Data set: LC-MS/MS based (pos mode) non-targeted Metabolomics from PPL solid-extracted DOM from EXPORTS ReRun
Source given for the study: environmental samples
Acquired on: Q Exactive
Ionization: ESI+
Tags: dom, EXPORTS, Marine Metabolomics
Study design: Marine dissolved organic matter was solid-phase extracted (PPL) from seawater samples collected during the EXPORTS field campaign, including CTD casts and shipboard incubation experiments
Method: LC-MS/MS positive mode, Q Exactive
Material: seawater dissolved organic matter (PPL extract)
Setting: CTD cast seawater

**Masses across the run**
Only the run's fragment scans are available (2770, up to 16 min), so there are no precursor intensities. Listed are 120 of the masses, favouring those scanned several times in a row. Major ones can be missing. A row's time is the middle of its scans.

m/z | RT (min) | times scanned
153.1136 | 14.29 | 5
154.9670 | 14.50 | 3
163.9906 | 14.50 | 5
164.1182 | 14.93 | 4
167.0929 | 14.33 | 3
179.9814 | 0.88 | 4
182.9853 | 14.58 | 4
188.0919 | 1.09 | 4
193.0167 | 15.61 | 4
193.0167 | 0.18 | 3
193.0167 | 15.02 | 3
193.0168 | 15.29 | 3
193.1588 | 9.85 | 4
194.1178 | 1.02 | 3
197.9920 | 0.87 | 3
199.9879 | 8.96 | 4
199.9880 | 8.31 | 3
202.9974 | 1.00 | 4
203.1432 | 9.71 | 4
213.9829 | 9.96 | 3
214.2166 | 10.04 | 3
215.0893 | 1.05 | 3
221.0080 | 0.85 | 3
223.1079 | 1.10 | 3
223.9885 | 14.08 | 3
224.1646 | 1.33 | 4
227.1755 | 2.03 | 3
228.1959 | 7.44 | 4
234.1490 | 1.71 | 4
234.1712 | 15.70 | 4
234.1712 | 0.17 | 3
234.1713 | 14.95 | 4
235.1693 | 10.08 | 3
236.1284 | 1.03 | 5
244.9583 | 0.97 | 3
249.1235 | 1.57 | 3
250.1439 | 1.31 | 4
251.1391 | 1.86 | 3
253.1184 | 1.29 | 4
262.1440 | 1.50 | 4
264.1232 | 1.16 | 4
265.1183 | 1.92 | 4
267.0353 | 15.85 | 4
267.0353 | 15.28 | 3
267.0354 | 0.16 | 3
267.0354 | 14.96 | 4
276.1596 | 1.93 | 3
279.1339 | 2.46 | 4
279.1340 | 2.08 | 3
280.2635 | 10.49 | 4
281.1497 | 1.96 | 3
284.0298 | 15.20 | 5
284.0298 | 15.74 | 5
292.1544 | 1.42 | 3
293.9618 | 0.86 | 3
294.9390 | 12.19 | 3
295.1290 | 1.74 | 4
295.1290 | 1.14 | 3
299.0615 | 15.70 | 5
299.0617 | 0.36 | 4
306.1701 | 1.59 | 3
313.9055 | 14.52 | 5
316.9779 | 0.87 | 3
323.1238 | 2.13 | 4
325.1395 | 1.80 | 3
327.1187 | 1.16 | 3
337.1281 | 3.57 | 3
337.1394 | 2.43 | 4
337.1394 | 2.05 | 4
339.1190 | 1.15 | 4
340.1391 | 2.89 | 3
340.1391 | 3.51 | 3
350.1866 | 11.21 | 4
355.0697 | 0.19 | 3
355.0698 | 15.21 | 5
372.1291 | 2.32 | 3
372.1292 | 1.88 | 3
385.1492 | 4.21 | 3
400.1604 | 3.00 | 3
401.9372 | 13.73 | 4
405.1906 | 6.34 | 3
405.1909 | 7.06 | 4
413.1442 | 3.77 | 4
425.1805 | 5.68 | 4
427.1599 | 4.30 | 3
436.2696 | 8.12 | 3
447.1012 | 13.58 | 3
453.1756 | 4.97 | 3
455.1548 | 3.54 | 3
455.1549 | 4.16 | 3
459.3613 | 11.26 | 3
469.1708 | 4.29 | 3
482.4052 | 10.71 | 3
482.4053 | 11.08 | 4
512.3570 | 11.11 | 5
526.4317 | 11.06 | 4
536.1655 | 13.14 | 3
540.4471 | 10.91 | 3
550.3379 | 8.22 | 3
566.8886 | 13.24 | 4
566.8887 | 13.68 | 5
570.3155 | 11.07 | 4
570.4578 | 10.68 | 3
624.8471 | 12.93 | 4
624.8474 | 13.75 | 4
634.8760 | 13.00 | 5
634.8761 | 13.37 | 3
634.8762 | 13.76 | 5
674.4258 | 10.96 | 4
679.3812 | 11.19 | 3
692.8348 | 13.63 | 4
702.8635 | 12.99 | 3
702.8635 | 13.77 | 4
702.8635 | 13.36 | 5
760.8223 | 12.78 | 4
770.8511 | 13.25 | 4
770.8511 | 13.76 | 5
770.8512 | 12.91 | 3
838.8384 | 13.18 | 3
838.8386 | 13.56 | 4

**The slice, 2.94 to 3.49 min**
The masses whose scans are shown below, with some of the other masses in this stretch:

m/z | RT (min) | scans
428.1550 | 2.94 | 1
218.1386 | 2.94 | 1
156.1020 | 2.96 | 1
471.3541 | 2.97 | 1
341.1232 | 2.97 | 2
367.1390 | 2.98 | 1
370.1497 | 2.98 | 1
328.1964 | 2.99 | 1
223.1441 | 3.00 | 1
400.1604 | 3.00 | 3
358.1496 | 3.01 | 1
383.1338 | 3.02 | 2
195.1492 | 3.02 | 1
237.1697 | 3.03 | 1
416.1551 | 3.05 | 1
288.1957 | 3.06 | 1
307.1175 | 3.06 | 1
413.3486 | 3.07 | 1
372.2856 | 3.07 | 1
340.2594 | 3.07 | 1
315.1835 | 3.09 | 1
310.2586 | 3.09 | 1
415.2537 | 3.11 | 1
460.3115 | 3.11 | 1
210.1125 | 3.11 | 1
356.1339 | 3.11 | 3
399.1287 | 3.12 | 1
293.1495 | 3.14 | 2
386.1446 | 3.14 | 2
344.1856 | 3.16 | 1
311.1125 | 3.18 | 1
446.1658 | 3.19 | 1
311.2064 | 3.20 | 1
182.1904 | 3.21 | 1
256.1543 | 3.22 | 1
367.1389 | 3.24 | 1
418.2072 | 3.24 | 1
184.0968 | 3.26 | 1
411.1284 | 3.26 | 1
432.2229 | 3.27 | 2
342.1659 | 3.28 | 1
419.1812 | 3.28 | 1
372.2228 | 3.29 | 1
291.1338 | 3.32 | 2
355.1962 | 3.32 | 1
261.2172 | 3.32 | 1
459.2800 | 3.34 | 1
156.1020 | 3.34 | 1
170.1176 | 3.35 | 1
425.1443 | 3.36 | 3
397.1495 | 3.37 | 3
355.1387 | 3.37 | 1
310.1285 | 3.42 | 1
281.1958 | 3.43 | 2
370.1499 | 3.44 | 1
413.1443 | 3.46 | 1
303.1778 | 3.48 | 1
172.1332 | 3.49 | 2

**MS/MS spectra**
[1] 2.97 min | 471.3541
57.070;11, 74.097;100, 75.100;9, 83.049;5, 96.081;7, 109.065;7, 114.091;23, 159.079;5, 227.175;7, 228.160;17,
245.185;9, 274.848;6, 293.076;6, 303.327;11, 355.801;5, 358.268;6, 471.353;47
Ion C24H47N4O5+, likely [M+H]+ of C24H46N4O5; structure open. (p = 0.93).
Ranked candidates for C24H46N4O5 [M+H]+: 52% NCCCCCC(=O)NCCCCCC(=O)NCCCCCC(=O)NCCCCCC(=O)O | 48% other
Peak assignments: m/z 57.070 C4H9+ | m/z 74.097 C4H12N+ | m/z 83.049 C5H7O+ | m/z 96.081 C6H10N+ | m/z 109.065 C7H9O+ | m/z 114.091 C6H12NO+ | m/z 227.175 C12H23N2O2+ | m/z 228.160 C12H22NO3+ | m/z 471.353 C24H47N4O5+ (precursor)

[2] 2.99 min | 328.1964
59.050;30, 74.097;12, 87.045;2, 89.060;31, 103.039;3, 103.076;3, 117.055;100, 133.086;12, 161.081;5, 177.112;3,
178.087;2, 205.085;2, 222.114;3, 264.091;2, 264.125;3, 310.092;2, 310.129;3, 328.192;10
Ion C13H30NO8+, likely [M+NH4]+ of C13H26O8; structure open. (p = 0.97). Class: Carboxylic acids and derivatives.
Ranked candidates for C13H26O8 [M+NH4]+: 23% COC(=O)COCCOCCOCCOCCOCCO | 77% other
Peak assignments: m/z 59.050 C3H7O+ | m/z 89.060 C4H9O2+ | m/z 117.055 C5H9O3+ | m/z 133.086 C6H13O3+ | m/z 161.081 C7H13O4+

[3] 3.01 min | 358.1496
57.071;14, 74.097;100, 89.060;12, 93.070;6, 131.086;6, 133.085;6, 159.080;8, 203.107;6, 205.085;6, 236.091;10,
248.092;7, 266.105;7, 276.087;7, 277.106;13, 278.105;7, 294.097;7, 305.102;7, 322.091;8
Ion formula C16H24NO8+; adduct and structure open. This ion alone may not settle the call. (p = 0.96).
Peak assignments: m/z 57.071 C4H9+ | m/z 74.097 C4H12N+ | m/z 89.060 C4H9O2+ | m/z 93.070 C7H9+ | m/z 131.086 C10H11+ | m/z 133.085 C6H13O3+ | m/z 159.080 C11H11O+ | m/z 203.107 C13H15O2+ | m/z 248.092 C13H14NO4+ | m/z 276.087 C14H14NO5+ | m/z 294.097 C14H16NO6+ | m/z 305.102 C16H17O6+ loss of 2 H2O + NH3

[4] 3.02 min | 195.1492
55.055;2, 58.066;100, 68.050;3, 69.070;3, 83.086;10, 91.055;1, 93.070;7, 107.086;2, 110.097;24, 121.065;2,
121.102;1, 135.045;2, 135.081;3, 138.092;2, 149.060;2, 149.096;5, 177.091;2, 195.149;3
Ion formula C11H19N2O+; adduct and structure open. (p = 1.00).
Peak assignments: m/z 58.066 C3H8N+ | m/z 83.086 C6H11+ | m/z 93.070 C7H9+ | m/z 110.097 C7H12N+ loss of C4H7NO | m/z 149.096 C10H13O+ loss of CH6N2 | m/z 195.149 C11H19N2O+ (precursor)

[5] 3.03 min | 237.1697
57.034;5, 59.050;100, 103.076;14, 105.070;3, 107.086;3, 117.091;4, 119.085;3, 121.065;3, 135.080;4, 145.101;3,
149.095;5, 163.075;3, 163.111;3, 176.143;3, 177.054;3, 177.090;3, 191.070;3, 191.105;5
Ion C11H25O5+, likely [M+H]+ of C11H24O5; structure open. (p = 0.93). Class: Organooxygen compounds.
Peak assignments: m/z 57.034 C3H5O+ | m/z 59.050 C3H7O+ | m/z 103.076 C5H11O2+

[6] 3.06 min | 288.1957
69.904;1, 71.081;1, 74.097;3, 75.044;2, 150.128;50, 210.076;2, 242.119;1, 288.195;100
Ion formula C18H26NO2+; adduct and structure open. (p = 0.99).
Peak assignments: m/z 74.097 C4H12N+ | m/z 150.128 C10H16N+ | m/z 288.195 C18H26NO2+ (precursor)

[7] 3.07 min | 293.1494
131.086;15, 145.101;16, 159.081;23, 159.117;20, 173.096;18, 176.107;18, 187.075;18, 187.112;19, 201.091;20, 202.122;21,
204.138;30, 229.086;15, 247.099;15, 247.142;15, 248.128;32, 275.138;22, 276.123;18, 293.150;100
Ion formula C15H21N2O4+; adduct and structure open. (p = 0.98).
Ranked candidates for C15H20N2O4 [M+H]+: 16% Bripiodionen, CC(C)C1OC(=C2C(=O)C(CC(N)=O)N=C2O)C=CC1C | 13% Epiderstatin, CC1CC(C)C(O)=NC1=CC(=O)CC1CC(=O)N=C(O)C1 | 4% CC1CC(C)C(O)=C(C(=N)CC2CC(=O)NC(=O)C2)C1=O | 67% other
Peak assignments: m/z 131.086 C10H11+ | m/z 145.101 C11H13+ | m/z 159.081 C11H11O+ | m/z 159.117 C12H15+ | m/z 176.107 C11H14NO+ | m/z 187.075 C12H11O2+ | m/z 187.112 C13H15O+ | m/z 201.091 C13H13O2+ loss of C2H8N2O2 | m/z 202.122 C13H16NO+ loss of C2H5NO3 | m/z 204.138 C13H18NO+ loss of C2H3NO3 | m/z 229.086 C14H13O3+ | m/z 293.150 C15H21N2O4+ (precursor)

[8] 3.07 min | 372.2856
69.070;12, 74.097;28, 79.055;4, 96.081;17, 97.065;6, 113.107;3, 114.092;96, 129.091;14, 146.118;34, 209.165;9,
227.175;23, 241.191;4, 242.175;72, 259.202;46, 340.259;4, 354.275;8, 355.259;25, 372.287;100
Ion C19H38N3O4+, likely [M+H]+ of C19H37N3O4; structure open. (p = 0.99). Class: Fatty Acyls.
Ranked candidates for C19H37N3O4 [M+H]+: 17% COC(=O)CCCCCNC(=O)CCCCCNC(=O)CCCCCN (in silico) | 83% other
Peak assignments: m/z 69.070 C5H9+ | m/z 74.097 C4H12N+ | m/z 79.055 C6H7+ | m/z 96.081 C6H10N+ | m/z 97.065 C6H9O+ | m/z 114.092 C6H12NO+ | m/z 129.091 C7H13O2+ | m/z 146.118 C7H16NO2+ | m/z 209.165 C12H21N2O+ | m/z 227.175 C12H23N2O2+ | m/z 259.202 C13H27N2O3+ | m/z 354.275 C19H36N3O3+ loss of H2O | m/z 372.287 C19H38N3O4+ (precursor)

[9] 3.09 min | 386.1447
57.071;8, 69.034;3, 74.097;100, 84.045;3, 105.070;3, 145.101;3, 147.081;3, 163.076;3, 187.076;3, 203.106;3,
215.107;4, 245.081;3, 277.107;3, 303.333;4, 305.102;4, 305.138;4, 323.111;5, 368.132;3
Ion formula probably C17H24NO9+. This scan alone may not settle the call. (p = 0.87).
Peak assignments: m/z 57.071 C4H9+ | m/z 215.107 C14H15O2+

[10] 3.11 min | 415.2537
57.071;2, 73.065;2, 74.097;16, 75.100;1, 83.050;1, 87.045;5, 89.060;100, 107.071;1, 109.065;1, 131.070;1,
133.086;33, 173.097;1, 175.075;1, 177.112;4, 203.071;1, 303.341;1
C18H38O10, seen as [M+H]+; assigned to Nonaethylene glycol, OCCOCCOCCOCCOCCOCCOCCOCCOCCO. (p = 0.91). Class: Organooxygen compounds.
Ranked candidates for C18H38O10 [M+H]+: 91% Nonaethylene glycol, OCCOCCOCCOCCOCCOCCOCCOCCOCCO | 9% other
Peak assignments: m/z 87.045 C4H7O2+ | m/z 89.060 C4H9O2+ | m/z 133.086 C6H13O3+

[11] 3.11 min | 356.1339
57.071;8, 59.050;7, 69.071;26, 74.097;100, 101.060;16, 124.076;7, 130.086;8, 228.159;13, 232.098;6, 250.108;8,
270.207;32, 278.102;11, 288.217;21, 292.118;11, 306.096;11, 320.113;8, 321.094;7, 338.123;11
Ion formula probably C16H22NO8+. (p = 0.85).
Peak assignments: m/z 57.071 C4H9+ | m/z 59.050 C3H7O+ | m/z 69.071 C5H9+ | m/z 74.097 C4H12N+ | m/z 101.060 C5H9O2+ | m/z 124.076 C7H10NO+ | m/z 130.086 C6H12NO2+ | m/z 232.098 C13H14NO3+ | m/z 250.108 C13H16NO4+ | m/z 292.118 C15H18NO5+ loss of CH2O2 + H2O | m/z 320.113 C16H18NO6+ loss of 2 H2O

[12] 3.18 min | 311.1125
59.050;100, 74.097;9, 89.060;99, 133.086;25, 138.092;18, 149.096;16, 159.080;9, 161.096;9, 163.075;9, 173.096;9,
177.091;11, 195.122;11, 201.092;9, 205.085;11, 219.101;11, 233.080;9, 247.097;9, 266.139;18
Ion C15H19O7+, likely [M+H]+ of C15H18O7; structure open. (p = 0.97).
Peak assignments: m/z 59.050 C3H7O+ | m/z 89.060 C4H9O2+ | m/z 133.086 C6H13O3+ | m/z 149.096 C10H13O+ | m/z 159.080 C11H11O+ | m/z 161.096 C11H13O+ | m/z 163.075 C10H11O2+ | m/z 173.096 C12H13O+ | m/z 177.091 C11H13O2+ | m/z 201.092 C13H13O2+ | m/z 247.097 C14H15O4+ loss of CH2O2 + H2O

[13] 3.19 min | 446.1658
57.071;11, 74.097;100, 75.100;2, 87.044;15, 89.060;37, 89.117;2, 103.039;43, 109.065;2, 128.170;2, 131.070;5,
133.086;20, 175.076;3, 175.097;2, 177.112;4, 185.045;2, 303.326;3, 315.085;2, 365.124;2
Precursor ion composition C19H28NO11+; no structure assigned.
Peak assignments: m/z 57.071 C4H9+ | m/z 87.044 C4H7O2+ | m/z 89.060 C4H9O2+ | m/z 103.039 C4H7O3+ | m/z 131.070 C6H11O3+ | m/z 133.086 C6H13O3+

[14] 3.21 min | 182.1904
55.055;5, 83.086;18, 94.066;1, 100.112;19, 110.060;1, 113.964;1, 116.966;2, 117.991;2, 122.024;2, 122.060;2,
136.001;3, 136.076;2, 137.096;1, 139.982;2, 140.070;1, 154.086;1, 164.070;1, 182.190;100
Ion formula C12H24N+; adduct and structure open. (p = 1.00).
Peak assignments: m/z 55.055 C4H7+ | m/z 83.086 C6H11+ loss of C6H13N | m/z 100.112 C6H14N+ loss of C6H10 | m/z 182.190 C12H24N+ (precursor)

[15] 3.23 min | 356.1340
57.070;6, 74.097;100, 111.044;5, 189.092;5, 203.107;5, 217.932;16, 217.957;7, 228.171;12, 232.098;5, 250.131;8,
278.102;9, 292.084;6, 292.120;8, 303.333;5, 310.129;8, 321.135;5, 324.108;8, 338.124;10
Ion formula probably C16H22NO8+. (p = 0.58).
Peak assignments: m/z 57.070 C4H9+ | m/z 74.097 C4H12N+ | m/z 111.044 C6H7O2+ | m/z 189.092 C12H13O2+ | m/z 203.107 C13H15O2+ | m/z 232.098 C13H14NO3+ | m/z 292.120 C15H18NO5+ loss of CH2O2 + H2O | m/z 310.129 C15H20NO6+ loss of CH2O2 | m/z 324.108 C15H18NO7+ loss of CH4O | m/z 338.124 C16H20NO7+ loss of H2O

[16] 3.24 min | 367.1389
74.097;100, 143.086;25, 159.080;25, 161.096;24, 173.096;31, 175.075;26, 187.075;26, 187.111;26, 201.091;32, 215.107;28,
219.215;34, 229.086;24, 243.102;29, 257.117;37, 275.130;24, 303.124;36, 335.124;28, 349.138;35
Ion C18H23O8+, likely [M+H]+ of C18H22O8; structure open. (p = 0.93).
Peak assignments: m/z 143.086 C11H11+ | m/z 159.080 C11H11O+ | m/z 161.096 C11H13O+ | m/z 175.075 C11H11O2+ | m/z 187.075 C12H11O2+ | m/z 201.091 C13H13O2+ | m/z 215.107 C14H15O2+ | m/z 229.086 C14H13O3+ | m/z 243.102 C15H15O3+ | m/z 275.130 C16H19O4+ loss of C2H4O4 | m/z 303.124 C17H19O5+ loss of CH2O2 + H2O

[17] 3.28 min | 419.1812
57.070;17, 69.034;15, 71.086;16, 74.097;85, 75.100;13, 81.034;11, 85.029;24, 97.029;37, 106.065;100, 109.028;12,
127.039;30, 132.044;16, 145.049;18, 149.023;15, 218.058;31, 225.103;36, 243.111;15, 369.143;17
Ion C21H27N2O7+, likely [M+H]+ of C21H26N2O7; structure open. (p = 0.75). Class: Benzene and substituted derivatives.
Peak assignments: m/z 57.070 C4H9+ | m/z 69.034 C4H5O+ | m/z 71.086 C5H11+ | m/z 74.097 C4H12N+ | m/z 81.034 C5H5O+ | m/z 85.029 C4H5O2+ | m/z 97.029 C5H5O2+ | m/z 106.065 C7H8N+ | m/z 109.028 C6H5O2+ | m/z 127.039 C6H7O3+ | m/z 132.044 C8H6NO+ | m/z 145.049 C6H9O4+ | m/z 149.023 C8H5O3+ | m/z 218.058 C12H10O4+• | m/z 225.103 C14H13N2O+ | m/z 243.111 C11H17NO5+•

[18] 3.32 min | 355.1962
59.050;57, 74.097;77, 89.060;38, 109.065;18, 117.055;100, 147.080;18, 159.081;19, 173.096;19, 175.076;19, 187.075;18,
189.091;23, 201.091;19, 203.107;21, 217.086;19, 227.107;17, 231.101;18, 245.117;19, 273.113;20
Ion C15H31O9+, likely [M+H]+ of C15H30O9; structure open. (p = 0.91).
Ranked candidates for C15H30O9 [M+H]+: 41% COC(=O)COCCOCCOCCOCCOCCOCCO | 6% O=C(O)CCOCCOCCOCCOCCOCCOCCO | 53% other
Peak assignments: m/z 59.050 C3H7O+ | m/z 89.060 C4H9O2+ | m/z 109.065 C7H9O+ | m/z 117.055 C5H9O3+ | m/z 147.080 C10H11O+ | m/z 159.081 C11H11O+ | m/z 173.096 C12H13O+ | m/z 175.076 C11H11O2+ | m/z 187.075 C12H11O2+ | m/z 189.091 C12H13O2+

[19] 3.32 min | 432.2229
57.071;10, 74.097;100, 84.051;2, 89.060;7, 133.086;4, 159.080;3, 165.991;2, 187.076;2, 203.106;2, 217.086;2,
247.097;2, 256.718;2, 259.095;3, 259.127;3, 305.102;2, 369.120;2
Ion formula probably C20H34NO9+. The call may need more than this one scan. (p = 0.59).
Peak assignments: m/z 57.071 C4H9+ | m/z 89.060 C4H9O2+ | m/z 133.086 C6H13O3+

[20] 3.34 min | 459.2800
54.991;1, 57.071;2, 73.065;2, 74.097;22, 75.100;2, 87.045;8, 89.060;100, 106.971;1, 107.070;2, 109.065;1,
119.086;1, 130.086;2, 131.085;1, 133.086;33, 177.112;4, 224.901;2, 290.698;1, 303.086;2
Likely decaethylene glycol, OCCOCCOCCOCCOCCOCCOCCOCCOCCOCCO (C20H42O11, [M+H]+). (p = 0.89). Class: Organooxygen compounds.
Ranked candidates for C20H42O11 [M+H]+: 89% decaethylene glycol, OCCOCCOCCOCCOCCOCCOCCOCCOCCOCCO | 11% other
Peak assignments: m/z 87.045 C4H7O2+ | m/z 89.060 C4H9O2+ | m/z 133.086 C6H13O3+ | m/z 177.112 C8H17O4+

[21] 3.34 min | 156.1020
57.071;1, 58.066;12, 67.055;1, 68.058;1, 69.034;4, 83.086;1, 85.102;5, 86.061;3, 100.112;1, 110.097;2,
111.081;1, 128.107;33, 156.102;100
Ion C8H14NO2+, likely [M+H]+ of C8H13NO2; structure open. (p = 0.89).
Ranked candidates for C8H13NO2 [M+H]+: 12% 3,3,4,4-tetramethylpyrrolidine-2,5-dione, CC1(C)C(=O)NC(=O)C1(C)C | 3% 3-methyl-4-propan-2-ylpyrrolidine-2,5-dione, CC(C)C1C(=O)NC(=O)C1C | 85% other
Peak assignments: m/z 58.066 C3H8N+ loss of C5H6O2 | m/z 69.034 C4H5O+ loss of C4H9NO | m/z 85.102 C6H13+ loss of C2HNO2 | m/z 86.061 C4H8NO+ loss of C4H6O | m/z 110.097 C7H12N+ loss of CH2O2 | m/z 128.107 C7H14NO+ loss of CO | m/z 156.102 C8H14NO2+ (precursor)

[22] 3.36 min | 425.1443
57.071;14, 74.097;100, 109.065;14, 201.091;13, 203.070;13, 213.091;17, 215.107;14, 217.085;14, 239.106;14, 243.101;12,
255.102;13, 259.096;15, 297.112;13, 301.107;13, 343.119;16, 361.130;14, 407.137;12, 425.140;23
Ion formula probably C20H25O10+. (p = 0.73).
Peak assignments: m/z 57.071 C4H9+ | m/z 109.065 C7H9O+ | m/z 201.091 C13H13O2+ | m/z 203.070 C12H11O3+ | m/z 213.091 C14H13O2+ | m/z 215.107 C14H15O2+ | m/z 239.106 C16H15O2+ | m/z 255.102 C16H15O3+ | m/z 301.107 C17H17O5+ | m/z 343.119 C19H19O6+ | m/z 361.130 C19H21O7+ loss of CH2O2 + H2O

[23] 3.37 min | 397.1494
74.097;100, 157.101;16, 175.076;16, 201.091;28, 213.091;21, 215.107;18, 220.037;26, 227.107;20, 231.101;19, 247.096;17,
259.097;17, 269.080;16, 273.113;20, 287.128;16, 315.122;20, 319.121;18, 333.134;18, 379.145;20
Ion C19H25O9+, likely [M+H]+ of C19H24O9; structure open. (p = 0.82).
Ranked candidates for C19H24O9 [M+H]+: 48% Hirsutolide, CC(=O)OCC1=C2C(=CC3(C)CCC(O)(O3)C(C)(O)CC2OC(C)=O)OC1=O | 4% CC(=O)OCC1=C2C(=CC3(C)CCC(O)(O3)C(C)(OC(C)=O)CC2O)OC1=O | 48% other
Peak assignments: m/z 157.101 C12H13+ | m/z 175.076 C11H11O2+ | m/z 201.091 C13H13O2+ | m/z 213.091 C14H13O2+ | m/z 215.107 C14H15O2+ | m/z 220.037 C11H8O5+• | m/z 227.107 C15H15O2+ | m/z 259.097 C15H15O4+ | m/z 273.113 C16H17O4+ | m/z 333.134 C18H21O6+ loss of CH2O2 + H2O

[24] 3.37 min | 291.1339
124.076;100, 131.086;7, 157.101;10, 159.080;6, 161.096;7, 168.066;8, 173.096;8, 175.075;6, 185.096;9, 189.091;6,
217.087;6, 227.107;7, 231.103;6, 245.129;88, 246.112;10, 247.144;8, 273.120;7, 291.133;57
Mass differences fit CH2O2 to 245.129. Tentative formulas, best first: C15H19N2O4+, score 0.94. If right, neutral C15H18N2O4, [M+H]+. Assuming C15H19N2O4+: fragments: 246.112 C14H16NO3+, 245.129 C14H17N2O2+, 231.103 C14H15O3+, 217.087 C13H13O3+, 189.091 C12H13O2+, 185.096 C13H13O+, 175.075 C11H11O2+, 173.096 C12H13O+, 168.066 C8H10NO3+, 161.096 C11H13O+, 159.080 C11H11O+, 157.101 C12H13+, 131.086 C10H11+, 124.076 C7H10NO+.

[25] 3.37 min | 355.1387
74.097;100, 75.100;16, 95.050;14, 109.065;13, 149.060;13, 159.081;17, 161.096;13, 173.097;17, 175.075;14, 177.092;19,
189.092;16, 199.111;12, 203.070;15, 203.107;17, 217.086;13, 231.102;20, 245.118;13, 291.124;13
Ion C17H23O8+, likely [M+H]+ of C17H22O8; structure open. (p = 0.93).
Peak assignments: m/z 95.050 C6H7O+ | m/z 109.065 C7H9O+ | m/z 149.060 C9H9O2+ | m/z 159.081 C11H11O+ | m/z 161.096 C11H13O+ | m/z 173.097 C12H13O+ | m/z 175.075 C11H11O2+ | m/z 177.092 C11H13O2+ | m/z 189.092 C12H13O2+ | m/z 203.070 C12H11O3+ | m/z 203.107 C13H15O2+ | m/z 231.102 C14H15O3+ | m/z 245.118 C15H17O3+ | m/z 291.124 C16H19O5+ loss of CH2O2 + H2O

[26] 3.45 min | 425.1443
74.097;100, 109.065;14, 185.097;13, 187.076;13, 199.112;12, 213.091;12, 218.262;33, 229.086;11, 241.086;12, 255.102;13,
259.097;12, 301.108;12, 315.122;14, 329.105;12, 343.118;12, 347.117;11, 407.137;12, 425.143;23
Ion formula probably C20H25O10+.

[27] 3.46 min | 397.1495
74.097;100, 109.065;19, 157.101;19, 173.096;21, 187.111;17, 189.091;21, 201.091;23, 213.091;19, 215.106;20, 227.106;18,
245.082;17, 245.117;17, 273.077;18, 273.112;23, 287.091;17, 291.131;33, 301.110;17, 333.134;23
Ion C19H25O9+, likely [M+H]+ of C19H24O9; structure open. (p = 0.85).
Peak assignments: m/z 109.065 C7H9O+ | m/z 157.101 C12H13+ | m/z 173.096 C12H13O+ | m/z 187.111 C13H15O+ | m/z 189.091 C12H13O2+ | m/z 213.091 C14H13O2+ | m/z 245.082 C14H13O4+ | m/z 245.117 C15H17O3+ | m/z 287.091 C16H15O5+ | m/z 333.134 C18H21O6+ loss of CH2O2 + H2O

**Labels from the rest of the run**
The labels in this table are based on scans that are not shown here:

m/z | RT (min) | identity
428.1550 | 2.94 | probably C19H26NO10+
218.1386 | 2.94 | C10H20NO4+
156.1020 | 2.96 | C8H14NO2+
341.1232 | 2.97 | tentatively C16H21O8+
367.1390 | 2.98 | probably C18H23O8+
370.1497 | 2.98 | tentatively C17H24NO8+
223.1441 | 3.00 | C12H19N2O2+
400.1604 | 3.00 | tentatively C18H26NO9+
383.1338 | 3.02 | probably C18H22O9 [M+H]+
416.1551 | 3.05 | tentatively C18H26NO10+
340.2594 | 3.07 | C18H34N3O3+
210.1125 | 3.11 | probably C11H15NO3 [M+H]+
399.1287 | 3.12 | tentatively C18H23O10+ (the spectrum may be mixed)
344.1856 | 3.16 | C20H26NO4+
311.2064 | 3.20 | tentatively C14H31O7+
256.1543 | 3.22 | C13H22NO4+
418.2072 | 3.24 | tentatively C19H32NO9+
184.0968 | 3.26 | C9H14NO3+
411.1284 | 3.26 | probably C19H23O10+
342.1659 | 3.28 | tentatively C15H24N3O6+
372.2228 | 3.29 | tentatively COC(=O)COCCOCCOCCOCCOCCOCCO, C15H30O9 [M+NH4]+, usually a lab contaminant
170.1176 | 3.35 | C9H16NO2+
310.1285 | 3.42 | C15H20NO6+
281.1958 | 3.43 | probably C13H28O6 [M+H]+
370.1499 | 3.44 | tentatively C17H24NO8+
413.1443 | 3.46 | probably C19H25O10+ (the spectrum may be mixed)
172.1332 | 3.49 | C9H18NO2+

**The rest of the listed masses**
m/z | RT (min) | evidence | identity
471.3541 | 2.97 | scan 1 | probably C24H46N4O5 [M+H]+
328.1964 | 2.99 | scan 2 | probably C13H26O8 [M+NH4]+, in a PEG-type series, so probably a contaminant
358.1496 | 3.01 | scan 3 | probably C16H24NO8+
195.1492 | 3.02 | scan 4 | C11H19N2O+
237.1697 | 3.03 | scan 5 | probably C11H24O5 [M+H]+
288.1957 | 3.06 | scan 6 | C18H26NO2+
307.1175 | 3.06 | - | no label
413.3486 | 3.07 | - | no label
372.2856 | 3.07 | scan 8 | probably C19H37N3O4 [M+H]+
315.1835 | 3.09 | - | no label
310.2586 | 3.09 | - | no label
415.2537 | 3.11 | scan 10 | Nonaethylene glycol, C18H38O10 [M+H]+, usually a lab contaminant
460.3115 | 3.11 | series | probably an ethoxylated polymer, one of a series 44.026 Da apart in neutral mass
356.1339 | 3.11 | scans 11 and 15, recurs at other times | tentatively C16H22NO8+ (perhaps background, or a peak's tail)
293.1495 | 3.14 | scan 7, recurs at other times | C15H21N2O4+ (perhaps background, or a peak's tail)
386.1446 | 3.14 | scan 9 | tentatively C17H24NO9+
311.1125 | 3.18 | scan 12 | probably C15H18O7 [M+H]+
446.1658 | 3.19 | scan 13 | C19H28NO11+
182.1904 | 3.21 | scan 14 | C12H24N+
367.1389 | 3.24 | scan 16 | probably C18H22O8 [M+H]+
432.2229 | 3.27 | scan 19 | tentatively C20H34NO9+
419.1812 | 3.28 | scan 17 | probably C21H26N2O7 [M+H]+
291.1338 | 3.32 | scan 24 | no label
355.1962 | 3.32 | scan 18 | probably C15H30O9 [M+H]+
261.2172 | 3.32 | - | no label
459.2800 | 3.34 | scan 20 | likely decaethylene glycol, C20H42O11 [M+H]+, usually a lab contaminant
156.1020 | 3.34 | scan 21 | probably C8H13NO2 [M+H]+
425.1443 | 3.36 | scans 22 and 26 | tentatively C20H25O10+
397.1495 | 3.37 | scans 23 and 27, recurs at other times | probably C19H24O9 [M+H]+ (perhaps background, or a peak's tail)
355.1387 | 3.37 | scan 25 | probably C17H22O8 [M+H]+
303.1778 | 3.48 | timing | probably [M+Na]+ of the molecule that gives 281.1958 (C13H28O6)

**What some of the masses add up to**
- At 3.43 min, 2 masses probably come from one molecule, C13H28O6: 281.1958 [M+H]+ and 303.1778 [M+Na]+.